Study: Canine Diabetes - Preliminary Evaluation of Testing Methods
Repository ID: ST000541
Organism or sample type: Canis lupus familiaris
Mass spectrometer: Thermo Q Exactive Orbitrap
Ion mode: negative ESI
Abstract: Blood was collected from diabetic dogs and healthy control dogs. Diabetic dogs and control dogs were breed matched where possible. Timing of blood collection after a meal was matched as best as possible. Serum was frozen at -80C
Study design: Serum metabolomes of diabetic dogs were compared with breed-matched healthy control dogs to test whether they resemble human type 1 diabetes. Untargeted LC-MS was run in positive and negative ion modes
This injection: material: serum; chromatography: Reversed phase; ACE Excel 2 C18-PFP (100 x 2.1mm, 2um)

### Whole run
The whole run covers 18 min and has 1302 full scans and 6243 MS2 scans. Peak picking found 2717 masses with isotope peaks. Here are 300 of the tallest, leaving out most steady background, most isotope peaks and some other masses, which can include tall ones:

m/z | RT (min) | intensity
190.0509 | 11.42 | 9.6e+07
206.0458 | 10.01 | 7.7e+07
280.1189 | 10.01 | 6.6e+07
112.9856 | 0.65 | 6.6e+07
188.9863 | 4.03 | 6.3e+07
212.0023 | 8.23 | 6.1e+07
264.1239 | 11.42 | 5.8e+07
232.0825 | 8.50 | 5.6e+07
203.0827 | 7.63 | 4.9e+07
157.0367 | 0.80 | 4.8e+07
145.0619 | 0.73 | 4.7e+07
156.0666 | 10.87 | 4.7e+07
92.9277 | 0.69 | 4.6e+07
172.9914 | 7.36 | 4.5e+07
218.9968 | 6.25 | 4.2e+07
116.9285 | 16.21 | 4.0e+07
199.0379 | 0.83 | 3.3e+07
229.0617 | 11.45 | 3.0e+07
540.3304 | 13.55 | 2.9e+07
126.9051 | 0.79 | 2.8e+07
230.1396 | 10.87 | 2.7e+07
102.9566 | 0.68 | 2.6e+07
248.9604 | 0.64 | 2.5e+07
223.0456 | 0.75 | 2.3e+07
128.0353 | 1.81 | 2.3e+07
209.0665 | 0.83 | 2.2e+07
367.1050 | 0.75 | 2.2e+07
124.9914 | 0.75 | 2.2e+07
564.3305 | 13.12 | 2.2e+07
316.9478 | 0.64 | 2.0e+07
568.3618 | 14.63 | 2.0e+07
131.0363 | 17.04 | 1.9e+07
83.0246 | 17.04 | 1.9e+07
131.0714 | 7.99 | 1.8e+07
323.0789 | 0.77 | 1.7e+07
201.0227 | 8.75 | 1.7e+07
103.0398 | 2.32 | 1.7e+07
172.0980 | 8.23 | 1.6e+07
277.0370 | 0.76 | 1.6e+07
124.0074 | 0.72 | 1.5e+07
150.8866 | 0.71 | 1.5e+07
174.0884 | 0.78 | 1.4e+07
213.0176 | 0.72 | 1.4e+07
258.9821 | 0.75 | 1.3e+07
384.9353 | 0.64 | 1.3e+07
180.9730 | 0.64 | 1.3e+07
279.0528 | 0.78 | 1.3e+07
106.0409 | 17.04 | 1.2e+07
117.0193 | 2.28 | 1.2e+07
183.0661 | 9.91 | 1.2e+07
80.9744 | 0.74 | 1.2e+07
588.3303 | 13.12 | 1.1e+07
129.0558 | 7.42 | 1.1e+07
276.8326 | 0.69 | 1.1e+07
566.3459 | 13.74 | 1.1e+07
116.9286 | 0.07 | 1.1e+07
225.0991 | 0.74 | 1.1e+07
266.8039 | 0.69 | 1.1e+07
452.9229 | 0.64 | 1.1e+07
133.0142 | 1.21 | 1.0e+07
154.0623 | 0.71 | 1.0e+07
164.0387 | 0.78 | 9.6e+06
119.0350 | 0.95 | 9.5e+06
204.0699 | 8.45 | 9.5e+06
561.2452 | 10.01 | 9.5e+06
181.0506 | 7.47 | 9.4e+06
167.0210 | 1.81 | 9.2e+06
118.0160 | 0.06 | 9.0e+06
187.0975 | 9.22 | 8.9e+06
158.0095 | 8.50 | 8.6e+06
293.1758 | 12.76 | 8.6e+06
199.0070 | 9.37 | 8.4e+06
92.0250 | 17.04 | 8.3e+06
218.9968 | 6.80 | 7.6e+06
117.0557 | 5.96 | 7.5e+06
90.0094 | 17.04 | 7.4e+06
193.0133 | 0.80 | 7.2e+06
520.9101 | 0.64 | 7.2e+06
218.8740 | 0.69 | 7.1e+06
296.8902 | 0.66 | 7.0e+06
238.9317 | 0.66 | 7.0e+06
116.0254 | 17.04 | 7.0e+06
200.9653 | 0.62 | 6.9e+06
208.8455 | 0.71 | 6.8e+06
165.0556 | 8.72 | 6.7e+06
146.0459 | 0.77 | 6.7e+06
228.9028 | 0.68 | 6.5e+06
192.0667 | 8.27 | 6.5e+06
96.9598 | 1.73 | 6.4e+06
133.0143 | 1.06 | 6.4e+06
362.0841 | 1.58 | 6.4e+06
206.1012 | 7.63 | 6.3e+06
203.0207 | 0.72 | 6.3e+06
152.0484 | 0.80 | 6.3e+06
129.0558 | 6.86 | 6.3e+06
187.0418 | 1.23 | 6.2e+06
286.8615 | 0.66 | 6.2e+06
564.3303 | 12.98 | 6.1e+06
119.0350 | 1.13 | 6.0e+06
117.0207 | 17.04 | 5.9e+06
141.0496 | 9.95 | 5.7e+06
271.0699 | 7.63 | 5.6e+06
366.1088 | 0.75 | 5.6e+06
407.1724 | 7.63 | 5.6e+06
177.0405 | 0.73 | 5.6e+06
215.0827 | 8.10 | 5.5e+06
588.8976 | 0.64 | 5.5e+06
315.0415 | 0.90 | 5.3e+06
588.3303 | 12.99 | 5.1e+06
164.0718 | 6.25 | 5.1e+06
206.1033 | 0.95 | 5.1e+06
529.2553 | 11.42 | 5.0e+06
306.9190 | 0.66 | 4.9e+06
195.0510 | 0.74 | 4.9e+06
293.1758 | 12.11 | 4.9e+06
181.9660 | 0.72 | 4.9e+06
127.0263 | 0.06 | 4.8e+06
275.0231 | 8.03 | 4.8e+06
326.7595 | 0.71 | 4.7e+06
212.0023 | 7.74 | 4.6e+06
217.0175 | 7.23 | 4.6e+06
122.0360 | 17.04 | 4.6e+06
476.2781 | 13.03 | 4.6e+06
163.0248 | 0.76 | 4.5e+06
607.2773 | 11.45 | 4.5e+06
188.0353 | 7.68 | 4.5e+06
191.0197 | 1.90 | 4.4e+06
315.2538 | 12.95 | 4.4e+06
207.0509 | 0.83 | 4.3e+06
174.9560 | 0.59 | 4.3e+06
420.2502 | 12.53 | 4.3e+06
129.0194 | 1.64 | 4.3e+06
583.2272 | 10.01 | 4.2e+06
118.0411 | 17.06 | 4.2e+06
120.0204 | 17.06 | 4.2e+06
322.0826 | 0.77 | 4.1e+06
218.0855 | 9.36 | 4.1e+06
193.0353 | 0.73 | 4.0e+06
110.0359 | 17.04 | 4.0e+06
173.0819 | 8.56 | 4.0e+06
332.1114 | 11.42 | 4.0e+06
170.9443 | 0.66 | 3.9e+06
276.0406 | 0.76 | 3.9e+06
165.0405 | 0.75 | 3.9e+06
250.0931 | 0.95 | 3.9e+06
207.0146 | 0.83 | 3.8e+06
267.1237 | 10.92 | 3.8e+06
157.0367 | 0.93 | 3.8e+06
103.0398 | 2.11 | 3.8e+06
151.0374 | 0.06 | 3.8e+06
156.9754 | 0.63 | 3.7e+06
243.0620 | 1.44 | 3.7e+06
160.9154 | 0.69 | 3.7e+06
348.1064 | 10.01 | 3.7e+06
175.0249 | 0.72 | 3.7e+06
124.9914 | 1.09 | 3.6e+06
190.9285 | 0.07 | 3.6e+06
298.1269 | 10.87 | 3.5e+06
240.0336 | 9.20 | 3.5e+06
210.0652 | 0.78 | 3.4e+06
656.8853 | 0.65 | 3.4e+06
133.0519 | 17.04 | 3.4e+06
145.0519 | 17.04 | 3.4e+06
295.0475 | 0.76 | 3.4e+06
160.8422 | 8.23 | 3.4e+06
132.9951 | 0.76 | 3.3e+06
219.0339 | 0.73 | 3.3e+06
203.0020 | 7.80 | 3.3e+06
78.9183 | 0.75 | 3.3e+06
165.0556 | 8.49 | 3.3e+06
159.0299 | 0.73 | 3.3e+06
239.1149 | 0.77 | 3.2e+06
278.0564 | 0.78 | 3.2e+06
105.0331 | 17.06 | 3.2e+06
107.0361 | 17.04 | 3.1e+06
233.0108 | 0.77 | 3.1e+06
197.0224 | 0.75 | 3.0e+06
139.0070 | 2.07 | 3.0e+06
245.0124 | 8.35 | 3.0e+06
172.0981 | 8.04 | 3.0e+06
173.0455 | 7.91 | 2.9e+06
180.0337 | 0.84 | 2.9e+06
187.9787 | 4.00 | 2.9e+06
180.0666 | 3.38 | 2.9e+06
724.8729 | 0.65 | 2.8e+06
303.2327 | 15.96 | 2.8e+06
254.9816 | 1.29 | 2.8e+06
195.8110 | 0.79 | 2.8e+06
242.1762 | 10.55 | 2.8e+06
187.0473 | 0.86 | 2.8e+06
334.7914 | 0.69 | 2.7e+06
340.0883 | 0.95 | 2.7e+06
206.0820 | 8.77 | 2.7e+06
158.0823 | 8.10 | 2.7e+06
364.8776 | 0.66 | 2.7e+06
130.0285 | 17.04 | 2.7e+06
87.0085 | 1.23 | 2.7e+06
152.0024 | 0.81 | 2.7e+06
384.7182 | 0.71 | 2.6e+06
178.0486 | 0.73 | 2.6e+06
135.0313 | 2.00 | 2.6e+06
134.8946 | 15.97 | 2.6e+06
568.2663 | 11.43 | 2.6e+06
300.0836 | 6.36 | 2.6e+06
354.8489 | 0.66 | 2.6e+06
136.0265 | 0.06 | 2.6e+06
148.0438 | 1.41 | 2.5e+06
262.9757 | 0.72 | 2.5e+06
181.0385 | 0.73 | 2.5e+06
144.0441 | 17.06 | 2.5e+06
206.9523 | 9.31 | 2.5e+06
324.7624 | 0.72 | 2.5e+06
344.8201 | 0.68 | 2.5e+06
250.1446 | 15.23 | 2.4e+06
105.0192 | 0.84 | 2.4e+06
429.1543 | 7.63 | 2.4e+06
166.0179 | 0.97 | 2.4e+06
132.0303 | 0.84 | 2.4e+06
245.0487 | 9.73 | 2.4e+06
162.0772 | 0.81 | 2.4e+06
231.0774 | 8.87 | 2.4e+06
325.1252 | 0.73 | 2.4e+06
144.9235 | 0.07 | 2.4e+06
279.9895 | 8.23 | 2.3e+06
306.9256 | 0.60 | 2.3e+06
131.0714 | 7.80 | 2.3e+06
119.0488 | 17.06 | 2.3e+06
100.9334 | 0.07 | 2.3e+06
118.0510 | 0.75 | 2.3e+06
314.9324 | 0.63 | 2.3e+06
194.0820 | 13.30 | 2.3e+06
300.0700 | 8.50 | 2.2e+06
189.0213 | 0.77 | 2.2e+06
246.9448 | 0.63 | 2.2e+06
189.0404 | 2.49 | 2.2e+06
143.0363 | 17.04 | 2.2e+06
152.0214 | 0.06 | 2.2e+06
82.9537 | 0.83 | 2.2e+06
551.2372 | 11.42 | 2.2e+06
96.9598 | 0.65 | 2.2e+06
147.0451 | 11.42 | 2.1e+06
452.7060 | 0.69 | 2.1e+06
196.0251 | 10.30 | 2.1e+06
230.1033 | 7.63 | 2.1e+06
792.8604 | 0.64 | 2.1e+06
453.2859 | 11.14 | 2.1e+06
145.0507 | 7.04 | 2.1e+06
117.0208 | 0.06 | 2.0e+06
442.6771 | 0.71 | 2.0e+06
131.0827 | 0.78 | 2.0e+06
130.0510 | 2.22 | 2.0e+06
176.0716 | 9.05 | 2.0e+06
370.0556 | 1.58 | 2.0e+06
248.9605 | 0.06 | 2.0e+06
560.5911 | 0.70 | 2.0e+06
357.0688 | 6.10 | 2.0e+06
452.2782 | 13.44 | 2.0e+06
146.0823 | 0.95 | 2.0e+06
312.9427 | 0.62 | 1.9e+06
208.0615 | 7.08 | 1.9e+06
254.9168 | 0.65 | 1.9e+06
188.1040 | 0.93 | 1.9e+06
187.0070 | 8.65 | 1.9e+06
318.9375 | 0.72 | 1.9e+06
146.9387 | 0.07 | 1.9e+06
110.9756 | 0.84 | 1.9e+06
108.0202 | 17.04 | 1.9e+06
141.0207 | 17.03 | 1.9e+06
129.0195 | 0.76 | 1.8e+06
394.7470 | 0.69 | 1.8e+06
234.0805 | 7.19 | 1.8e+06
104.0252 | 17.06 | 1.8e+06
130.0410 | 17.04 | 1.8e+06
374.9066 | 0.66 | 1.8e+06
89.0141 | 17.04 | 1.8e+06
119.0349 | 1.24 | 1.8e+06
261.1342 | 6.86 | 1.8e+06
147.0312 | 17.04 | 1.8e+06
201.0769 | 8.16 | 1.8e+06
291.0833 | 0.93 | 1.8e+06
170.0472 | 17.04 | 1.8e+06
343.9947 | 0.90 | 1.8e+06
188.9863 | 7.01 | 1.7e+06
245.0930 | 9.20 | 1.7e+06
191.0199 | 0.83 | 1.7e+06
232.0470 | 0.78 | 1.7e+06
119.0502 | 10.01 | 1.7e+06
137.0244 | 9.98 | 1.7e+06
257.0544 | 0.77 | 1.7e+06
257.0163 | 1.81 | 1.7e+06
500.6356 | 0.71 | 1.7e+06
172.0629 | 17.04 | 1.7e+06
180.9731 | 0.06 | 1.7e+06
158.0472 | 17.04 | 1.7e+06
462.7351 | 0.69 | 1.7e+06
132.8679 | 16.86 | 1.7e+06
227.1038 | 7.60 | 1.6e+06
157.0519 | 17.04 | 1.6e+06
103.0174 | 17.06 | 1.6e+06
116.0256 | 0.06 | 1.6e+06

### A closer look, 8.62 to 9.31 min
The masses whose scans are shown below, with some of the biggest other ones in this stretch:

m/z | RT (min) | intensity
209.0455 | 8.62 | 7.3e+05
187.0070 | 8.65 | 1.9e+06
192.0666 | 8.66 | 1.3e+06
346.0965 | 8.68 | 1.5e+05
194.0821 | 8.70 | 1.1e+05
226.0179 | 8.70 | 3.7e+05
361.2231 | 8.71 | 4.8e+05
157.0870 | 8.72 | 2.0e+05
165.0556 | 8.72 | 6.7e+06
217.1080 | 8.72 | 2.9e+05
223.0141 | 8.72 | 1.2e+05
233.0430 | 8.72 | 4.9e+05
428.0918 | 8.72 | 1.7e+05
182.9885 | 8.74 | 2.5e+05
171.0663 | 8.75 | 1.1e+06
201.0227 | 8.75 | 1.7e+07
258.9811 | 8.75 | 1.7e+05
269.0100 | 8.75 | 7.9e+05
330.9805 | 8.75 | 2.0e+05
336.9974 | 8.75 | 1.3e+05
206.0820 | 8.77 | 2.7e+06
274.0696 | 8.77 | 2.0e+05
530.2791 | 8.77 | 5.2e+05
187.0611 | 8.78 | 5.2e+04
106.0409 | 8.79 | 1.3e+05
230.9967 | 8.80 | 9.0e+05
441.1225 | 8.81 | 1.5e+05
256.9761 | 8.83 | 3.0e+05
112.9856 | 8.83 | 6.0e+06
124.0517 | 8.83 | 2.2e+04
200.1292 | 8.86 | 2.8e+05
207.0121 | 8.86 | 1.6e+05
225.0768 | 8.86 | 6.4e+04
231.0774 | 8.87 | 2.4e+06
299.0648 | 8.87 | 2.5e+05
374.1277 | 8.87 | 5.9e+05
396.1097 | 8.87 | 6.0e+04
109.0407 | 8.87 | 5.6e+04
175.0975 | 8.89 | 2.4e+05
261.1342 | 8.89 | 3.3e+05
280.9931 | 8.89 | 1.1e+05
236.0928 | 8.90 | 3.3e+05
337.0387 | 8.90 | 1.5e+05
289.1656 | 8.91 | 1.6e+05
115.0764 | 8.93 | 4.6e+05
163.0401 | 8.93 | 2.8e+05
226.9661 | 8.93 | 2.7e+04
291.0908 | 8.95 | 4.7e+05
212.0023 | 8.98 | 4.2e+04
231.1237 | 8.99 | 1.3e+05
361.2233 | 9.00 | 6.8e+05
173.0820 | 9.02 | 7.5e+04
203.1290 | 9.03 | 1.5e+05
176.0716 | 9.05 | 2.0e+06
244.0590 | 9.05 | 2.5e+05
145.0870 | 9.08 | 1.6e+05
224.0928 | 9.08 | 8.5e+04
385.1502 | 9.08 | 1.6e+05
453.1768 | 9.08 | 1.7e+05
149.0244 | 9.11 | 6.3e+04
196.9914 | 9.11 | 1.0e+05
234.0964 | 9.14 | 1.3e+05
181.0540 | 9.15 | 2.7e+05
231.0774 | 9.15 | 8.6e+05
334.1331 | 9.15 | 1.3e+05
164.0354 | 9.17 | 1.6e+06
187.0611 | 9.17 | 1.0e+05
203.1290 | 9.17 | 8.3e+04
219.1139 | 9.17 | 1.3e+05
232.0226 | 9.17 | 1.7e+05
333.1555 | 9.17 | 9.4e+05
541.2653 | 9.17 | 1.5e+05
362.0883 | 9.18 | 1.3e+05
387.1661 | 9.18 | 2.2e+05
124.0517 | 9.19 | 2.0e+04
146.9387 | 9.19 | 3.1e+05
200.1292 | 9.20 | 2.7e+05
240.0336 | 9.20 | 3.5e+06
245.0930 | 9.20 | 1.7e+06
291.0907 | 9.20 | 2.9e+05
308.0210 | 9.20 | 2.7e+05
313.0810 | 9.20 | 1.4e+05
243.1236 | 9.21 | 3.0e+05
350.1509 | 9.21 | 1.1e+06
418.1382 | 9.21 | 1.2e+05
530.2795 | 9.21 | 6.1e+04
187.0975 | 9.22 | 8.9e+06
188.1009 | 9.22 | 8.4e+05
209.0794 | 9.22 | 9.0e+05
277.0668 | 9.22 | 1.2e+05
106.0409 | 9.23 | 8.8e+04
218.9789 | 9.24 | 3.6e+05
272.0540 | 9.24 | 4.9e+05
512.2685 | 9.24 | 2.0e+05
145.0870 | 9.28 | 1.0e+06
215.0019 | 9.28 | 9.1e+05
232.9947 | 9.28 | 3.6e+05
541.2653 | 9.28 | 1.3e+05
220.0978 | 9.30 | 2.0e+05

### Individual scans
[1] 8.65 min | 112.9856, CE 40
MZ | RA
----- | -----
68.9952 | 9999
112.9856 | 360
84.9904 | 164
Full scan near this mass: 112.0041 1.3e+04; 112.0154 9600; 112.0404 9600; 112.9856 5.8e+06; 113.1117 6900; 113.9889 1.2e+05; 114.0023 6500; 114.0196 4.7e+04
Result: Composition C2F3O2-; not identified further. Possibly formed in the source. Confidence 0.97.
Fragment ions:
68.9952: CF3- (loss of CO2)
112.9856: precursor

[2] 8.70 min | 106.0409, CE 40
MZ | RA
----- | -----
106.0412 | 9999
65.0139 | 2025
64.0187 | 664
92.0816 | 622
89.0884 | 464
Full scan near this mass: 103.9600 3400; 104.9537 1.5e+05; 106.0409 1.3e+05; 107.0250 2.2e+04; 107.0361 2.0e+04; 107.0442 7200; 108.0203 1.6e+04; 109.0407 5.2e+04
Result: Likely formula C5H5N3 ([M-H]-, ion C5H4N3-). Confidence 0.96.
Candidates for C5H5N3 [M-H]-, with the chance of each:
2-(1-aminoethylidene)propanedinitrile, CC(N)=C(C#N)C#N: 0.06
CC(CC#N)=NC#N (in silico): 0.05
none of these: 0.89
Fragment ions:
64.0187: C4H2N- (loss of CH2N2)
65.0139: C3HN2- (loss of C2H3N)
106.0412: precursor

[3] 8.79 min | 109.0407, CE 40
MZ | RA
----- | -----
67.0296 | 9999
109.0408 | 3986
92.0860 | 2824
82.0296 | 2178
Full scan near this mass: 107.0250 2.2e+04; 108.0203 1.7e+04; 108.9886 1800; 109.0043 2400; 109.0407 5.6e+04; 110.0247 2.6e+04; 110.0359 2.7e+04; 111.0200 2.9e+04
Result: Likely formula C5H6N2O ([M-H]-, ion C5H5N2O-). Confidence 0.99.
Candidates for C5H6N2O [M-H]-, with the chance of each:
N-[(Z)-2-cyanoethenyl]acetamide, CC(=O)NC=CC#N: 0.43
N-(1-cyanoethenyl)acetamide, C=C(C#N)NC(C)=O: 0.08
none of these: 0.49
Fragment ions:
67.0296: C3H3N2- (loss of C2H2O)
82.0296: C4H4NO- (loss of HCN)
109.0408: precursor

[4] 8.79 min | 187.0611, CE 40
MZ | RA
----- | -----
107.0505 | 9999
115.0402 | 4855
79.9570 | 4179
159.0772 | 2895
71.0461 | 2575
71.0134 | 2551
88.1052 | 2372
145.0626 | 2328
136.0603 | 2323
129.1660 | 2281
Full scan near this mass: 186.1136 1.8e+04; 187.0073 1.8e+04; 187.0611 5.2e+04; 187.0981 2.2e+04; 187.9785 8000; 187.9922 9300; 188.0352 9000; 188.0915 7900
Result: Best ion formula, uncertain: C8H11O5-. Some main peaks are unassigned, so the spectrum may be mixed.

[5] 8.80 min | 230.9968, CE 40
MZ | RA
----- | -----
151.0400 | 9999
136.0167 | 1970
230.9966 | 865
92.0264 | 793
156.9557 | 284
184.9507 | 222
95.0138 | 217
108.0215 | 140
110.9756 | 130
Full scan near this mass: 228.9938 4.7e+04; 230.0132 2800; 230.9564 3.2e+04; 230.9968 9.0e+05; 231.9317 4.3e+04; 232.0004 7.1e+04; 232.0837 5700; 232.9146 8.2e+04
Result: Likely formula C8H8O6S ([M-H]-, ion C8H7O6S-). Confidence 1.00.
Candidates for C8H8O6S [M-H]-, with the chance of each:
methyl-4-hydroxybenzoate O-sulfate, COC(=O)c1ccc(OS(=O)(=O)O)cc1: 0.49
Vanillin-4-sulfate, COc1cc(C=O)ccc1OS(=O)(=O)O: 0.04
COC(=O)c1cccc(OS(=O)(=O)O)c1 (in silico): 0.03
none of these: 0.44
Fragment ions:
136.0167: C7H4O3-•
151.0400: C8H7O3- (loss of SO3)
230.9966: precursor

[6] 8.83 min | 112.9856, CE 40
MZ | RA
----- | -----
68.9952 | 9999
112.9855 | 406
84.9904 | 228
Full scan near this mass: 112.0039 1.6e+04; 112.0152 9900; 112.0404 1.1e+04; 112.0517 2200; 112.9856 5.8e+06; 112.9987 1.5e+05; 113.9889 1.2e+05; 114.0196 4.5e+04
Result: Composition C2F3O2-; not identified further. Confidence 0.97. Class: Carboxylic acids and derivatives. Possibly formed in the source.
Fragment ions:
68.9952: CF3- (loss of CO2)
112.9855: precursor

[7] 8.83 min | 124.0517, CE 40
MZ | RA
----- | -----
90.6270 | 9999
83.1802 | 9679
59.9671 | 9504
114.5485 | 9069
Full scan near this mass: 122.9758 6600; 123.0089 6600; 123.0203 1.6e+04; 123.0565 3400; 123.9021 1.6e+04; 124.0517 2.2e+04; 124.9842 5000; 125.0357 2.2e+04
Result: Best ion formula, uncertain: C5H6N3O-. This ion alone may not settle the call. Some main peaks are unassigned, so the spectrum may be mixed.

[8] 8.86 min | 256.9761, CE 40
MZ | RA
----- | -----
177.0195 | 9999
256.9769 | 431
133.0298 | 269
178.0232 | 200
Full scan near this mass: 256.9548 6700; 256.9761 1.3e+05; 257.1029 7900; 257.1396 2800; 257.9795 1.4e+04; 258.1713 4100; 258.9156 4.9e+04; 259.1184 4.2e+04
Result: Likely formula C9H6O7S ([M-H]-, ion C9H5O7S-). Confidence 0.85.
Candidates for C9H6O7S [M-H]-, with the chance of each:
(7-hydroxy-2-oxochromen-6-yl) hydrogen sulfate, O=c1ccc2cc(OS(=O)(=O)O)c(O)cc2o1: 0.16
none of these: 0.84
Fragment ions:
177.0195: C9H5O4- (loss of SO3)
256.9769: precursor

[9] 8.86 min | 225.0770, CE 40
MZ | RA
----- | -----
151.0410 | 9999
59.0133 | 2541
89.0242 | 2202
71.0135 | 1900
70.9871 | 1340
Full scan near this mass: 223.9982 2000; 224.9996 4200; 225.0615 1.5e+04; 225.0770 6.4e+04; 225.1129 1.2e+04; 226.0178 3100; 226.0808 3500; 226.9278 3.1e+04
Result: Composition C11H13O5-; not identified further. Confidence 0.91.
Fragment ions:
59.0133: C2H3O2-
71.0135: C3H3O2-
89.0242: C3H5O3-
151.0410: C8H7O3- (loss of C3H6O2)

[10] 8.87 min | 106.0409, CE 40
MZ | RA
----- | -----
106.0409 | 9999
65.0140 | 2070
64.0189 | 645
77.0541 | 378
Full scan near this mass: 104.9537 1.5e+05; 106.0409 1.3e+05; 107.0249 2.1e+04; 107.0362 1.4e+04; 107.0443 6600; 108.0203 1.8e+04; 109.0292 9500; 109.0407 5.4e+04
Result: Likely formula C5H5N3 ([M-H]-, ion C5H4N3-). Confidence 0.94.
Fragment ions:
64.0189: C4H2N- (loss of CH2N2)
65.0140: C3HN2- (loss of C2H3N)
106.0409: precursor

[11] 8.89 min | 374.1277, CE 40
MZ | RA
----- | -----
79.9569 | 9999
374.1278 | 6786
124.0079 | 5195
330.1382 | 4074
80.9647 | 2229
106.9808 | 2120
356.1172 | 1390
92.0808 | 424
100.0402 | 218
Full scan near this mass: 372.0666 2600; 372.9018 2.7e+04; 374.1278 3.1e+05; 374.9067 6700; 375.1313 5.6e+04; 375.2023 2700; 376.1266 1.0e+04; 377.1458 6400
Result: Likely formula C16H25NO7S ([M-H]-, ion C16H24NO7S-). Confidence 0.97.
Fragment ions:
80.9647: HO3S-
106.9808: C2H3O3S-
124.0079: C2H6NO3S-
330.1382: C15H24NO5S- (loss of CO2)
356.1172: C16H22NO6S- (loss of H2O)
374.1278: precursor

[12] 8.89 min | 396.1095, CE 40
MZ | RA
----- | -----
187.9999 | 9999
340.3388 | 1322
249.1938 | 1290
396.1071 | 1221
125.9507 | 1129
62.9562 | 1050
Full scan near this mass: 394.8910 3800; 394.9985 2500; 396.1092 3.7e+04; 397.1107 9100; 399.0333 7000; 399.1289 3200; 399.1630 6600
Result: Elutes with scan 11, and the two masses fit one molecule, C16H25NO7S, as [M-H]- there and [M+Na-2H]- here. The ion is then C16H23NNaO7S-.

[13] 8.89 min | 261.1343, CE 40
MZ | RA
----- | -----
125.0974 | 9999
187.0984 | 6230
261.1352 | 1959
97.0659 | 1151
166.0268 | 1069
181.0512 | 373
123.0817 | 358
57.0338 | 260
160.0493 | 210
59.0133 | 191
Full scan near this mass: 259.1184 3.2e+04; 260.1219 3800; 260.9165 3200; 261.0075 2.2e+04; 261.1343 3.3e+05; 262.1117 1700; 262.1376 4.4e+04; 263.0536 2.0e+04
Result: Composition C12H21O6-; not identified further. Confidence 1.00.
Fragment ions:
97.0659: C6H9O-
125.0974: C8H13O-
187.0984: C9H15O4- (loss of C3H6O2)
261.1352: precursor

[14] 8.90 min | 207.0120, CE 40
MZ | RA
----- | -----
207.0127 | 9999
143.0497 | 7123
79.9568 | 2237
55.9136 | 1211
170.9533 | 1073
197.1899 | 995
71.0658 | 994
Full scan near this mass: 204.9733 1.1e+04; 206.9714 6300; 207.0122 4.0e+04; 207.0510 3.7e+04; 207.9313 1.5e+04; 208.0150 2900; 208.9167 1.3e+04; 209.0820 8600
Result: [M-H]- of C10H8O3S; best candidate, uncertain: 2-Naphthalenesulfonic acid, O=S(=O)(O)c1ccc2ccccc2c1. Confidence 0.61. The spectrum may be mixed.
Candidates for C10H8O3S [M-H]-, with the chance of each:
2-Naphthalenesulfonic acid, O=S(=O)(O)c1ccc2ccccc2c1: 0.61
1-naphthalenesulfonate, O=S(=O)(O)c1cccc2ccccc12: 0.22
none of these: 0.17
Fragment ions:
143.0497: C10H7O- (loss of O2S)
207.0127: precursor

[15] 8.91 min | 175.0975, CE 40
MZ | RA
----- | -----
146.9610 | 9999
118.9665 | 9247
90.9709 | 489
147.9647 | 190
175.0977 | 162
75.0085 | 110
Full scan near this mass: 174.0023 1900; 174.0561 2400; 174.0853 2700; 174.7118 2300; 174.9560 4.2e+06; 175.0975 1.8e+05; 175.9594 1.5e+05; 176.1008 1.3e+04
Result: Likely inorganic or metal-containing ion. Confidence 0.80. The spectrum may be mixed.

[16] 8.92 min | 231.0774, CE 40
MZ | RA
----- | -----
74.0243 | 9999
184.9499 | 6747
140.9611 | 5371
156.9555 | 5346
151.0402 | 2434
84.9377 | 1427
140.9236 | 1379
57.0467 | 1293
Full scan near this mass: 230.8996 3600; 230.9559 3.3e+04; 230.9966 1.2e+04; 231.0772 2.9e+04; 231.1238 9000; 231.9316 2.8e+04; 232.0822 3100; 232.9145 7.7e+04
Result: Best ion formula, uncertain: C12H11N2O3-. Some main peaks are unassigned, so the spectrum may be mixed. The spectrum may be mixed.

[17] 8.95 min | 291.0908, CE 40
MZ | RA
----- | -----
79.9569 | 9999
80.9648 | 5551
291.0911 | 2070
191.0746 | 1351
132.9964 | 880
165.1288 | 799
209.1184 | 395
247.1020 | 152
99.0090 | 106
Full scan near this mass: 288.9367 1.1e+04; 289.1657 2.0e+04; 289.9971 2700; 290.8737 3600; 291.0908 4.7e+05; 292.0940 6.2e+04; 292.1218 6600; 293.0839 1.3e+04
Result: Likely formula C12H20O6S ([M-H]-, ion C12H19O6S-). Confidence 0.99.
Fragment ions:
80.9648: HO3S-
132.9964: C4H5O3S-
165.1288: C11H17O-
191.0746: C8H15O3S-
291.0911: precursor

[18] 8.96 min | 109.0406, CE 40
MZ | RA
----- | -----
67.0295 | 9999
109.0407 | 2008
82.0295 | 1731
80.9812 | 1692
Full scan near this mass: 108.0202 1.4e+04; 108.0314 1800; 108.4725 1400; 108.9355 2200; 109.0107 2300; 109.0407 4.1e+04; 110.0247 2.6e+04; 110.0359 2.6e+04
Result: Likely formula C5H6N2O ([M-H]-, ion C5H5N2O-). Confidence 0.98.
Fragment ions:
67.0295: C3H3N2- (loss of C2H2O)
82.0295: C4H4NO- (loss of HCN)
109.0407: precursor

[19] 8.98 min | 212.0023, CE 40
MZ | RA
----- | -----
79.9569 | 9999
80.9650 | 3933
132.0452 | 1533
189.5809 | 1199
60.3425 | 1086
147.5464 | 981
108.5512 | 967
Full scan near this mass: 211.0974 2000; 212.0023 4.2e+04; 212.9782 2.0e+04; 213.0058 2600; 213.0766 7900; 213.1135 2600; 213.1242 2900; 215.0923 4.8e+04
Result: [M-H]- of C8H7NO4S; best candidate, uncertain: Indoxyl sulfate, O=S(=O)(O)Oc1c[nH]c2ccccc12. Confidence 0.64.
Candidates for C8H7NO4S [M-H]-, with the chance of each:
Indoxyl sulfate, O=S(=O)(O)Oc1c[nH]c2ccccc12: 0.64
O=S(=O)(O)Oc1ccc2[nH]ccc2c1 (in silico): 0.03
none of these: 0.33
Fragment ions:
80.9650: HO3S-
132.0452: C8H6NO- (loss of SO3)

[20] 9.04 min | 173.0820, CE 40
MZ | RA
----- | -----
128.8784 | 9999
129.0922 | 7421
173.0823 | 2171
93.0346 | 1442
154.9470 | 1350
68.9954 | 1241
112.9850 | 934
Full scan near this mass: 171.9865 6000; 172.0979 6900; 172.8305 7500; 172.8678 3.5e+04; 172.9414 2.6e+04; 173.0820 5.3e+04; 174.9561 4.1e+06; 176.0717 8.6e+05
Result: Best ion formula, uncertain: C8H13O4-. Some main peaks are unassigned, so the spectrum may be mixed. The spectrum may be mixed.

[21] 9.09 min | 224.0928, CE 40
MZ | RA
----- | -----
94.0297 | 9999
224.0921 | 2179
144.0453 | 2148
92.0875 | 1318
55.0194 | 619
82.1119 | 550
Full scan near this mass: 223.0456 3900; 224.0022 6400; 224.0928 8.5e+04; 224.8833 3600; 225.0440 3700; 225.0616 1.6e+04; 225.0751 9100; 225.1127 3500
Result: Likely formula C11H15NO4 ([M-H]-, ion C11H14NO4-). Confidence 0.83.
Fragment ions:
55.0194: C3H3O-
94.0297: C5H4NO-
144.0453: C9H6NO-
224.0921: precursor

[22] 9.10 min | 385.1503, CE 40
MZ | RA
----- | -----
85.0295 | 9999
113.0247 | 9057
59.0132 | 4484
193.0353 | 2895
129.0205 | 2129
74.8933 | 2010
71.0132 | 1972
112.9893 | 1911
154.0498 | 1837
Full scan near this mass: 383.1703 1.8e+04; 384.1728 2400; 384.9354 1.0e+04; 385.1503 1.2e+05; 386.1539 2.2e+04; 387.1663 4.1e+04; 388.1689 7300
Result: Composition C18H25O9-; not identified further. Confidence 0.96.
Fragment ions:
59.0132: C2H3O2-
71.0132: C3H3O2-
85.0295: C4H5O2-
113.0247: C5H5O3-
193.0353: C6H9O7-

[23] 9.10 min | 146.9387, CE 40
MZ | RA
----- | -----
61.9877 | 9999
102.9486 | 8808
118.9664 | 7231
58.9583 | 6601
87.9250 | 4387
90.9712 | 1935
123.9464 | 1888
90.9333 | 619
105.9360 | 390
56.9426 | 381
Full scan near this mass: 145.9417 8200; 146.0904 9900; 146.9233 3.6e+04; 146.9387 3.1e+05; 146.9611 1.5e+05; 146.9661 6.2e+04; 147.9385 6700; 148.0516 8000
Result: Likely inorganic or metal-containing ion. Confidence 0.80.

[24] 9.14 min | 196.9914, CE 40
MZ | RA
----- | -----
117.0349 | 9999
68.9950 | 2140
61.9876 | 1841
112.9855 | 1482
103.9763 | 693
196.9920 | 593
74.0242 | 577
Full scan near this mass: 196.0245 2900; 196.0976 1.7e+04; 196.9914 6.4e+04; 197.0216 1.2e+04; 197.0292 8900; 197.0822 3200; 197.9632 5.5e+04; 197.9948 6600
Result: Composition C8H5O4S-; not identified further. This ion alone may not settle the call. Confidence 0.95.
Fragment ions:
117.0349: C8H5O- (loss of SO3)
196.9920: precursor

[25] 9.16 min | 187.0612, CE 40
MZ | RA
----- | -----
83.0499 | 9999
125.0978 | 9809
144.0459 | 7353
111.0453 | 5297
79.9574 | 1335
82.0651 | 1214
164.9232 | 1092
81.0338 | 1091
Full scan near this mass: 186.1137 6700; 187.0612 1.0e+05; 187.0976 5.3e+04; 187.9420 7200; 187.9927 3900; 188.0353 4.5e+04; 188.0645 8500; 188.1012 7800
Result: Best ion formula, uncertain: C8H11O5-.

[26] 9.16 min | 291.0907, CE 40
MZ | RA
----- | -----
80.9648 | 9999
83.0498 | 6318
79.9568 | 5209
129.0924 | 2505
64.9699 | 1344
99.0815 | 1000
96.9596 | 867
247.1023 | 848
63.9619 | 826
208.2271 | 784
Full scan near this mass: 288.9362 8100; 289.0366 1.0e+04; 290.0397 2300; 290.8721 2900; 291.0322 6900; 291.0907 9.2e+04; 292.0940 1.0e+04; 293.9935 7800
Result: Likely formula C12H20O6S ([M-H]-, ion C12H19O6S-). Confidence 0.96.
Fragment ions:
64.9699: HO2S-
80.9648: HO3S-
83.0498: C5H7O-
96.9596: HO4S-
99.0815: C6H11O-
129.0924: C7H13O2-

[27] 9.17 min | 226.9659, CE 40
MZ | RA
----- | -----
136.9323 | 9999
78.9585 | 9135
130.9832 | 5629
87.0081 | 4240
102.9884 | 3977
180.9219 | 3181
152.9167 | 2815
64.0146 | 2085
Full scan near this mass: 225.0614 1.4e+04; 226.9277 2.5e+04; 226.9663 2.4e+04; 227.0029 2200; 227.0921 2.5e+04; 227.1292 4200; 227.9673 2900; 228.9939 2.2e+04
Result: Likely inorganic or metal-containing ion. Confidence 0.65. The spectrum may be mixed.

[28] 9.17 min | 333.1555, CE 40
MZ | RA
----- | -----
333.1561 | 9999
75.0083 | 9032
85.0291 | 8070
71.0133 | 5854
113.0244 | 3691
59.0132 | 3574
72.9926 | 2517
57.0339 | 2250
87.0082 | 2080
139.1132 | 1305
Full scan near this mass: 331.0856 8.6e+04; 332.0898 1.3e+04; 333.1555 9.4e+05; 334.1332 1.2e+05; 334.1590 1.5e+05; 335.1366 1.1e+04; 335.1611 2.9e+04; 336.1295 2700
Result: Likely formula C15H26O8 ([M-H]-, ion C15H25O8-). Confidence 0.97.
Fragment ions:
57.0339: C3H5O-
59.0132: C2H3O2-
71.0133: C3H3O2-
72.9926: C2HO3-
75.0083: C2H3O3-
85.0291: C4H5O2-
87.0082: C3H3O3-
113.0244: C5H5O3-
139.1132: C9H15O-
333.1561: precursor

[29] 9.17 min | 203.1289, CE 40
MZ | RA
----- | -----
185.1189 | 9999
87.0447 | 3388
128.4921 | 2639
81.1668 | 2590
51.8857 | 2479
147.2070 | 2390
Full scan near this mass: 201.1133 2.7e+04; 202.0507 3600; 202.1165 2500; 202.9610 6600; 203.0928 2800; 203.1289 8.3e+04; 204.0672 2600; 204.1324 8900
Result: Composition C10H19O4-; not identified further. This scan alone may not settle the call. Confidence 0.96.
Candidates for C10H20O4 [M-H]-, with the chance of each:
O=CCCCCC(O)C(O)CCCO (in silico): 0.05
5,5-dihydroxydecanoic acid, CCCCCC(O)(O)CCCC(=O)O: 0.05
none of these: 0.90
Fragment ions:
87.0447: C4H7O2-
185.1189: C10H17O3- (loss of H2O)

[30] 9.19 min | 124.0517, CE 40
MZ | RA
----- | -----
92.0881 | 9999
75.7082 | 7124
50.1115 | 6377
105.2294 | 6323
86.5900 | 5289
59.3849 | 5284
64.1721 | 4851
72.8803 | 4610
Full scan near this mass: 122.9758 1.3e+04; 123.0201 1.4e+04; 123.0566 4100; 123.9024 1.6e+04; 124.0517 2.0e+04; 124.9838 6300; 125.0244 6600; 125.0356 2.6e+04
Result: Best ion formula, uncertain: C5H6N3O-. This ion alone may not settle the call. Some main peaks are unassigned, so the spectrum may be mixed. The spectrum may be mixed.

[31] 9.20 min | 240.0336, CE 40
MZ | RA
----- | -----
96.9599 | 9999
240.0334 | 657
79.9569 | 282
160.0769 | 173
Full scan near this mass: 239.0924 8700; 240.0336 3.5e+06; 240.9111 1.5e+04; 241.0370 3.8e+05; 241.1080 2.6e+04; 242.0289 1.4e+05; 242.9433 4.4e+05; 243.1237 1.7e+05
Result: Likely formula C10H11NO4S ([M-H]-, ion C10H10NO4S-). Confidence 1.00.
Candidates for C10H11NO4S [M-H]-, with the chance of each:
O=S(=O)(O)OCCc1c[nH]c2ccccc12 (in silico): 0.11
O=S(=O)(O)OCCc1cc2ccccc2[nH]1 (in silico): 0.05
none of these: 0.84
Fragment ions:
96.9599: HO4S-
240.0334: precursor

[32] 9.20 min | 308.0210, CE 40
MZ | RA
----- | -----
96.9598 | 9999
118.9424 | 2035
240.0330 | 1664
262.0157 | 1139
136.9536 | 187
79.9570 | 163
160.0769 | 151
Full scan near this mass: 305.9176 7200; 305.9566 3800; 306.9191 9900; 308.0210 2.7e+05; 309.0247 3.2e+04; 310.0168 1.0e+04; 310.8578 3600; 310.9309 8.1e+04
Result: Elutes with scan 31, and together they fit one molecule, C10H11NO4S, as [M-H]- there and [M-H+HCOONa]- here. So this ion is probably C11H11NNaO6S-.
Fragment ions:
96.9598: HO4S-
240.0330: C10H10NO4S- (loss of CHNaO2)
262.0157: C10H9NNaO4S- (loss of CH2O2)

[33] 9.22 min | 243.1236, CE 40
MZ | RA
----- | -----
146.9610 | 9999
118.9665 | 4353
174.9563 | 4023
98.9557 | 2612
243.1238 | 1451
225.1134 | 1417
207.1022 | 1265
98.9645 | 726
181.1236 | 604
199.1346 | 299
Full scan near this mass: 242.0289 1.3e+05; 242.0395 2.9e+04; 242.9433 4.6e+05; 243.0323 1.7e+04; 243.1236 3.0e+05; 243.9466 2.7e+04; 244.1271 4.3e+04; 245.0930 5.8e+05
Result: No annotation. The spectrum may be mixed.

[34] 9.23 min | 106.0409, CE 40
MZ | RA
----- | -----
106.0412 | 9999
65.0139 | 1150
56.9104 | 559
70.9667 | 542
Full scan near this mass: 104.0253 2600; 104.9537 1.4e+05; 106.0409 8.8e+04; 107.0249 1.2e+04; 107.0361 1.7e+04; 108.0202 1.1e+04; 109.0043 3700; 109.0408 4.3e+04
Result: Likely formula C5H5N3 ([M-H]-, ion C5H4N3-). This scan alone may not settle the call. Confidence 0.92.
Fragment ions:
65.0139: C3HN2- (loss of C2H3N)
106.0412: precursor

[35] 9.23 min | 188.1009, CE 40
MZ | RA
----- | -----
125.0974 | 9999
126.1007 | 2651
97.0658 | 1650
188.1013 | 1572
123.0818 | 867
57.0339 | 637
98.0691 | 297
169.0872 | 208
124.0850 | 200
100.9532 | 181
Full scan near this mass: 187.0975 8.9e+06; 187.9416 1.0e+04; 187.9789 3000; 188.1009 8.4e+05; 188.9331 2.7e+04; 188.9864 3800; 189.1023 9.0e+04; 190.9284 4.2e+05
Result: Likely Azelaic acid, O=C(O)CCCCCCCC(=O)O (C9H16O4, [M-H]-). The selected precursor is its M+1 isotope peak. Confidence 0.85.

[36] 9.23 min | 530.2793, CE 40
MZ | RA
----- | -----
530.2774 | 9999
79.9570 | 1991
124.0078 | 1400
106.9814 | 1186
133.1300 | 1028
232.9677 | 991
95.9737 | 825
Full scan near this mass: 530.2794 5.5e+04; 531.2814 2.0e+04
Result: Likely formula C26H45NO8S ([M-H]-, ion C26H44NO8S-). Confidence 0.93.
Candidates for C26H45NO8S [M-H]-, with the chance of each:
CC(CCC(=O)NCCS(=O)(=O)O)C1CCC2C3C(O)CC4C(O)C(O)CCC4(C)C3CC(O)C12C: 0.11
CC(CC(O)C(=O)NCCS(=O)(=O)O)C1CC(O)C2C3C(O)CC4CC(O)CCC4(C)C3CCC12C: 0.04
CC(CCC(=O)NCCS(=O)(=O)O)C1CCC2(O)C3C(O)CC4CC(O)CC(O)C4(C)C3CCC12C: 0.03
CC(CCC(=O)NCCS(=O)(=O)O)C1CCC2C3C(O)C(O)C4CC(O)CCC4(C)C3CC(O)C12C (in silico): 0.03
none of these: 0.79
Fragment ions:
106.9814: C2H3O3S-
124.0078: C2H6NO3S-
530.2774: precursor

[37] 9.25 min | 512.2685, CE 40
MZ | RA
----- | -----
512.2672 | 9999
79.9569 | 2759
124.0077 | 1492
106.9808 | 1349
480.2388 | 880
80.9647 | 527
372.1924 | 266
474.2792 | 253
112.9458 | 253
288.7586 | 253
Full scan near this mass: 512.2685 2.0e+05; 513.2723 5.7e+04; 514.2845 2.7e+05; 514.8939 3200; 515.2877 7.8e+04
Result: Composition C26H42NO7S-; not identified further. Confidence 0.96. Class: Steroids and steroid derivatives.
Fragment ions:
80.9647: HO3S-
106.9808: C2H3O3S-
124.0077: C2H6NO3S-
512.2672: precursor

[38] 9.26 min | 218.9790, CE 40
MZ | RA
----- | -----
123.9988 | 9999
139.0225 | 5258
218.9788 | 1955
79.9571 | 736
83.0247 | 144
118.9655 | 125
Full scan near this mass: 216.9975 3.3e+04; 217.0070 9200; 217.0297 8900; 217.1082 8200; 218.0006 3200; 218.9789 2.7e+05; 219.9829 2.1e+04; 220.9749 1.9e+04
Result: Best ion formula, uncertain: C7H7O4S2-. Confidence 0.82.
Fragment ions:
123.9988: C6H4OS-•
139.0225: C7H7OS- (loss of SO3)
218.9788: precursor

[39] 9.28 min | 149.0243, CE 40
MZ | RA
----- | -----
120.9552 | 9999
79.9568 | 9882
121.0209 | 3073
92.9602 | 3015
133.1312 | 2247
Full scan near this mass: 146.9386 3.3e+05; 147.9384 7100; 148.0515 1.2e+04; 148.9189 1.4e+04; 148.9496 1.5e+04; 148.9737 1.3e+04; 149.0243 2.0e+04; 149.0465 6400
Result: Composition C8H5O3-; not identified further. Some main peaks are unassigned, so the spectrum may be mixed. The spectrum may be mixed.

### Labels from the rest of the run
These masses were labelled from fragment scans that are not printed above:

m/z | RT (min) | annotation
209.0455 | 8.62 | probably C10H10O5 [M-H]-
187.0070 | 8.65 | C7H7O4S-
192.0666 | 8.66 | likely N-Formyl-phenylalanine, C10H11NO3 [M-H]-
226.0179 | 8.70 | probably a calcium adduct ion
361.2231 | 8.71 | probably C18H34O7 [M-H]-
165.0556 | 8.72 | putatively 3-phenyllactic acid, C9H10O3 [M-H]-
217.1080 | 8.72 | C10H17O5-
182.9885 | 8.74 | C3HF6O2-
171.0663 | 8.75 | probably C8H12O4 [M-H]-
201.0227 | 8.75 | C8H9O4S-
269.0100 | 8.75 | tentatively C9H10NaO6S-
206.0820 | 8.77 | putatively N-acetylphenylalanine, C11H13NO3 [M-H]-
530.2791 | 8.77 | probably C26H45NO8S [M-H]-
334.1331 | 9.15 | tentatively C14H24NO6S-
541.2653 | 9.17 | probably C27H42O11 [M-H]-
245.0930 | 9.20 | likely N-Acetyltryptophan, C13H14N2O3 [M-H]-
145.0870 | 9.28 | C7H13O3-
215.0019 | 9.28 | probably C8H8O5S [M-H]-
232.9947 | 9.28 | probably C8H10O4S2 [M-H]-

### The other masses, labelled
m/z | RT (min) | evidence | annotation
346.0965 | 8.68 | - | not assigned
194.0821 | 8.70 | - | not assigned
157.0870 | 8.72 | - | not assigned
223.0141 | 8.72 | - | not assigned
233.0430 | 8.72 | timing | probably [M-H+HCOONa]- of the molecule that gives 165.0556 (putatively 3-phenyllactic acid)
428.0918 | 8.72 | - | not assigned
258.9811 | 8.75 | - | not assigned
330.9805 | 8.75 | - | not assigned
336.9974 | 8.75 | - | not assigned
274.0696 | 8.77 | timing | probably [M-H+HCOONa]- of the molecule that gives 206.0820 (putatively N-acetylphenylalanine)
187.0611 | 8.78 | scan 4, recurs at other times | tentatively C8H11O5- (the spectrum may be mixed) (perhaps background, or a peak's tail)
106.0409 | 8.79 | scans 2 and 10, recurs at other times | probably C5H5N3 [M-H]- (perhaps background, or a peak's tail)
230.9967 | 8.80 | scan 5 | probably C8H8O6S [M-H]-
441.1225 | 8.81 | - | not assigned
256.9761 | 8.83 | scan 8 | probably C9H6O7S [M-H]-
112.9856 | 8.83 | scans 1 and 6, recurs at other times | C2F3O2- (perhaps background, or a peak's tail)
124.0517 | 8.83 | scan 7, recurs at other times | tentatively C5H6N3O- (the spectrum may be mixed) (perhaps background, or a peak's tail)
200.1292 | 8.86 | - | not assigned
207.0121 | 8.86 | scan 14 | tentatively 2-Naphthalenesulfonic acid, C10H8O3S [M-H]- (the spectrum may be mixed), usually a lab contaminant
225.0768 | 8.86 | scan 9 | C11H13O5-
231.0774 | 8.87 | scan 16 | tentatively C12H11N2O3- (the spectrum may be mixed)
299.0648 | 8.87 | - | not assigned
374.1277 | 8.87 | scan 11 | probably C16H25NO7S [M-H]-
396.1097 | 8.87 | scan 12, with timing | probably [M+Na-2H]- of the molecule that gives 374.1277 (C16H25NO7S)
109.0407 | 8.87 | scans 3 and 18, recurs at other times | probably C5H6N2O [M-H]- (perhaps background, or a peak's tail)
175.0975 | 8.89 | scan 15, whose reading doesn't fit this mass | not assigned
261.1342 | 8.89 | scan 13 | C12H21O6-
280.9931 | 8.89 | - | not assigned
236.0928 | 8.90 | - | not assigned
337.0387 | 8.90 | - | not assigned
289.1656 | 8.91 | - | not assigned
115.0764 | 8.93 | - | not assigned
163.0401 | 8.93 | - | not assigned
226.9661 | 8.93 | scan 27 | probably an inorganic or metal-containing ion
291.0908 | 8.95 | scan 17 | probably C12H20O6S [M-H]-
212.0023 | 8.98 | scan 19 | tentatively Indoxyl sulfate, C8H7NO4S [M-H]-
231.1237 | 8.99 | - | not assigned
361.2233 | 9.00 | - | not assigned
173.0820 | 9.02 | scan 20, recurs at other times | tentatively C8H13O4- (the spectrum may be mixed) (perhaps background, or a peak's tail)
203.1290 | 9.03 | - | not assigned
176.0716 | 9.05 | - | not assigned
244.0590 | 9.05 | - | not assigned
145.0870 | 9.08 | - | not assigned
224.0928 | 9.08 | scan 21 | probably C11H15NO4 [M-H]-
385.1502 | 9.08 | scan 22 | C18H25O9-
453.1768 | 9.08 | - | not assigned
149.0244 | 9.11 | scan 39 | probably C8H5O3- (the spectrum may be mixed)
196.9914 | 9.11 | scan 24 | probably C8H5O4S-
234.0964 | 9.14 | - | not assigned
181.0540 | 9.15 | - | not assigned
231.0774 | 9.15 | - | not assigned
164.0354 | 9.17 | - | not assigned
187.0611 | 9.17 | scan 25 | tentatively C8H11O5-
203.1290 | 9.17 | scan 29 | probably C10H19O4-
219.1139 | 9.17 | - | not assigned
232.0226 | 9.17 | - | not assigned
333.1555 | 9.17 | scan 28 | probably C15H26O8 [M-H]-
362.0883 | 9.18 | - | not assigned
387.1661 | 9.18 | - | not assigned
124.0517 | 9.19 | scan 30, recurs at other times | tentatively C5H6N3O- (the spectrum may be mixed) (perhaps background, or a peak's tail)
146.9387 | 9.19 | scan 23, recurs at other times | probably an inorganic or metal-containing ion (perhaps background, or a peak's tail)
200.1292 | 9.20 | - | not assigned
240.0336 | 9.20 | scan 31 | probably C10H11NO4S [M-H]-
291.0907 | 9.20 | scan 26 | probably C12H20O6S [M-H]-
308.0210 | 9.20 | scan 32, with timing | probably [M-H+HCOONa]- of the molecule that gives 240.0336 (C10H11NO4S)
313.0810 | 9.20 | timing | probably [M-H+HCOONa]- of the molecule that gives 245.0930 (likely N-Acetyltryptophan)
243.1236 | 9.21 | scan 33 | not assigned
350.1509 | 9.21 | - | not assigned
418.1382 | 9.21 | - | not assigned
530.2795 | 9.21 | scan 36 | probably C26H45NO8S [M-H]-
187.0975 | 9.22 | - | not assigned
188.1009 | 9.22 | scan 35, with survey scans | probably an isotope peak of 187.0975
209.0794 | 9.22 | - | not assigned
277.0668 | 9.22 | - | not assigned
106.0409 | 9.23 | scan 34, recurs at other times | probably C5H5N3 [M-H]- (perhaps background, or a peak's tail)
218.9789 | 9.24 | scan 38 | tentatively C7H7O4S2-
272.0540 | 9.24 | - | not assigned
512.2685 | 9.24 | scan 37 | C26H42NO7S-
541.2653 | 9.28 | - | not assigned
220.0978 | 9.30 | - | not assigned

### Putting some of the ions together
- At 8.72 min, 2 masses probably come from one molecule, putatively 3-phenyllactic acid (C9H10O3): 165.0556 [M-H]- and 233.0430 [M-H+HCOONa]-.
- At 8.77 min, 2 masses probably come from one molecule, putatively N-acetylphenylalanine (C11H13NO3): 206.0820 [M-H]- and 274.0696 [M-H+HCOONa]-.
- At 8.87 min, 2 masses probably come from one molecule, C16H25NO7S: 374.1277 [M-H]- and 396.1097 [M+Na-2H]-.
- At 9.20 min, 2 masses probably come from one molecule, likely N-Acetyltryptophan (C13H14N2O3): 245.0930 [M-H]- and 313.0810 [M-H+HCOONa]-.
- At 9.20 min, 2 masses probably come from one molecule, C10H11NO4S: 240.0336 [M-H]- and 308.0210 [M-H+HCOONa]-.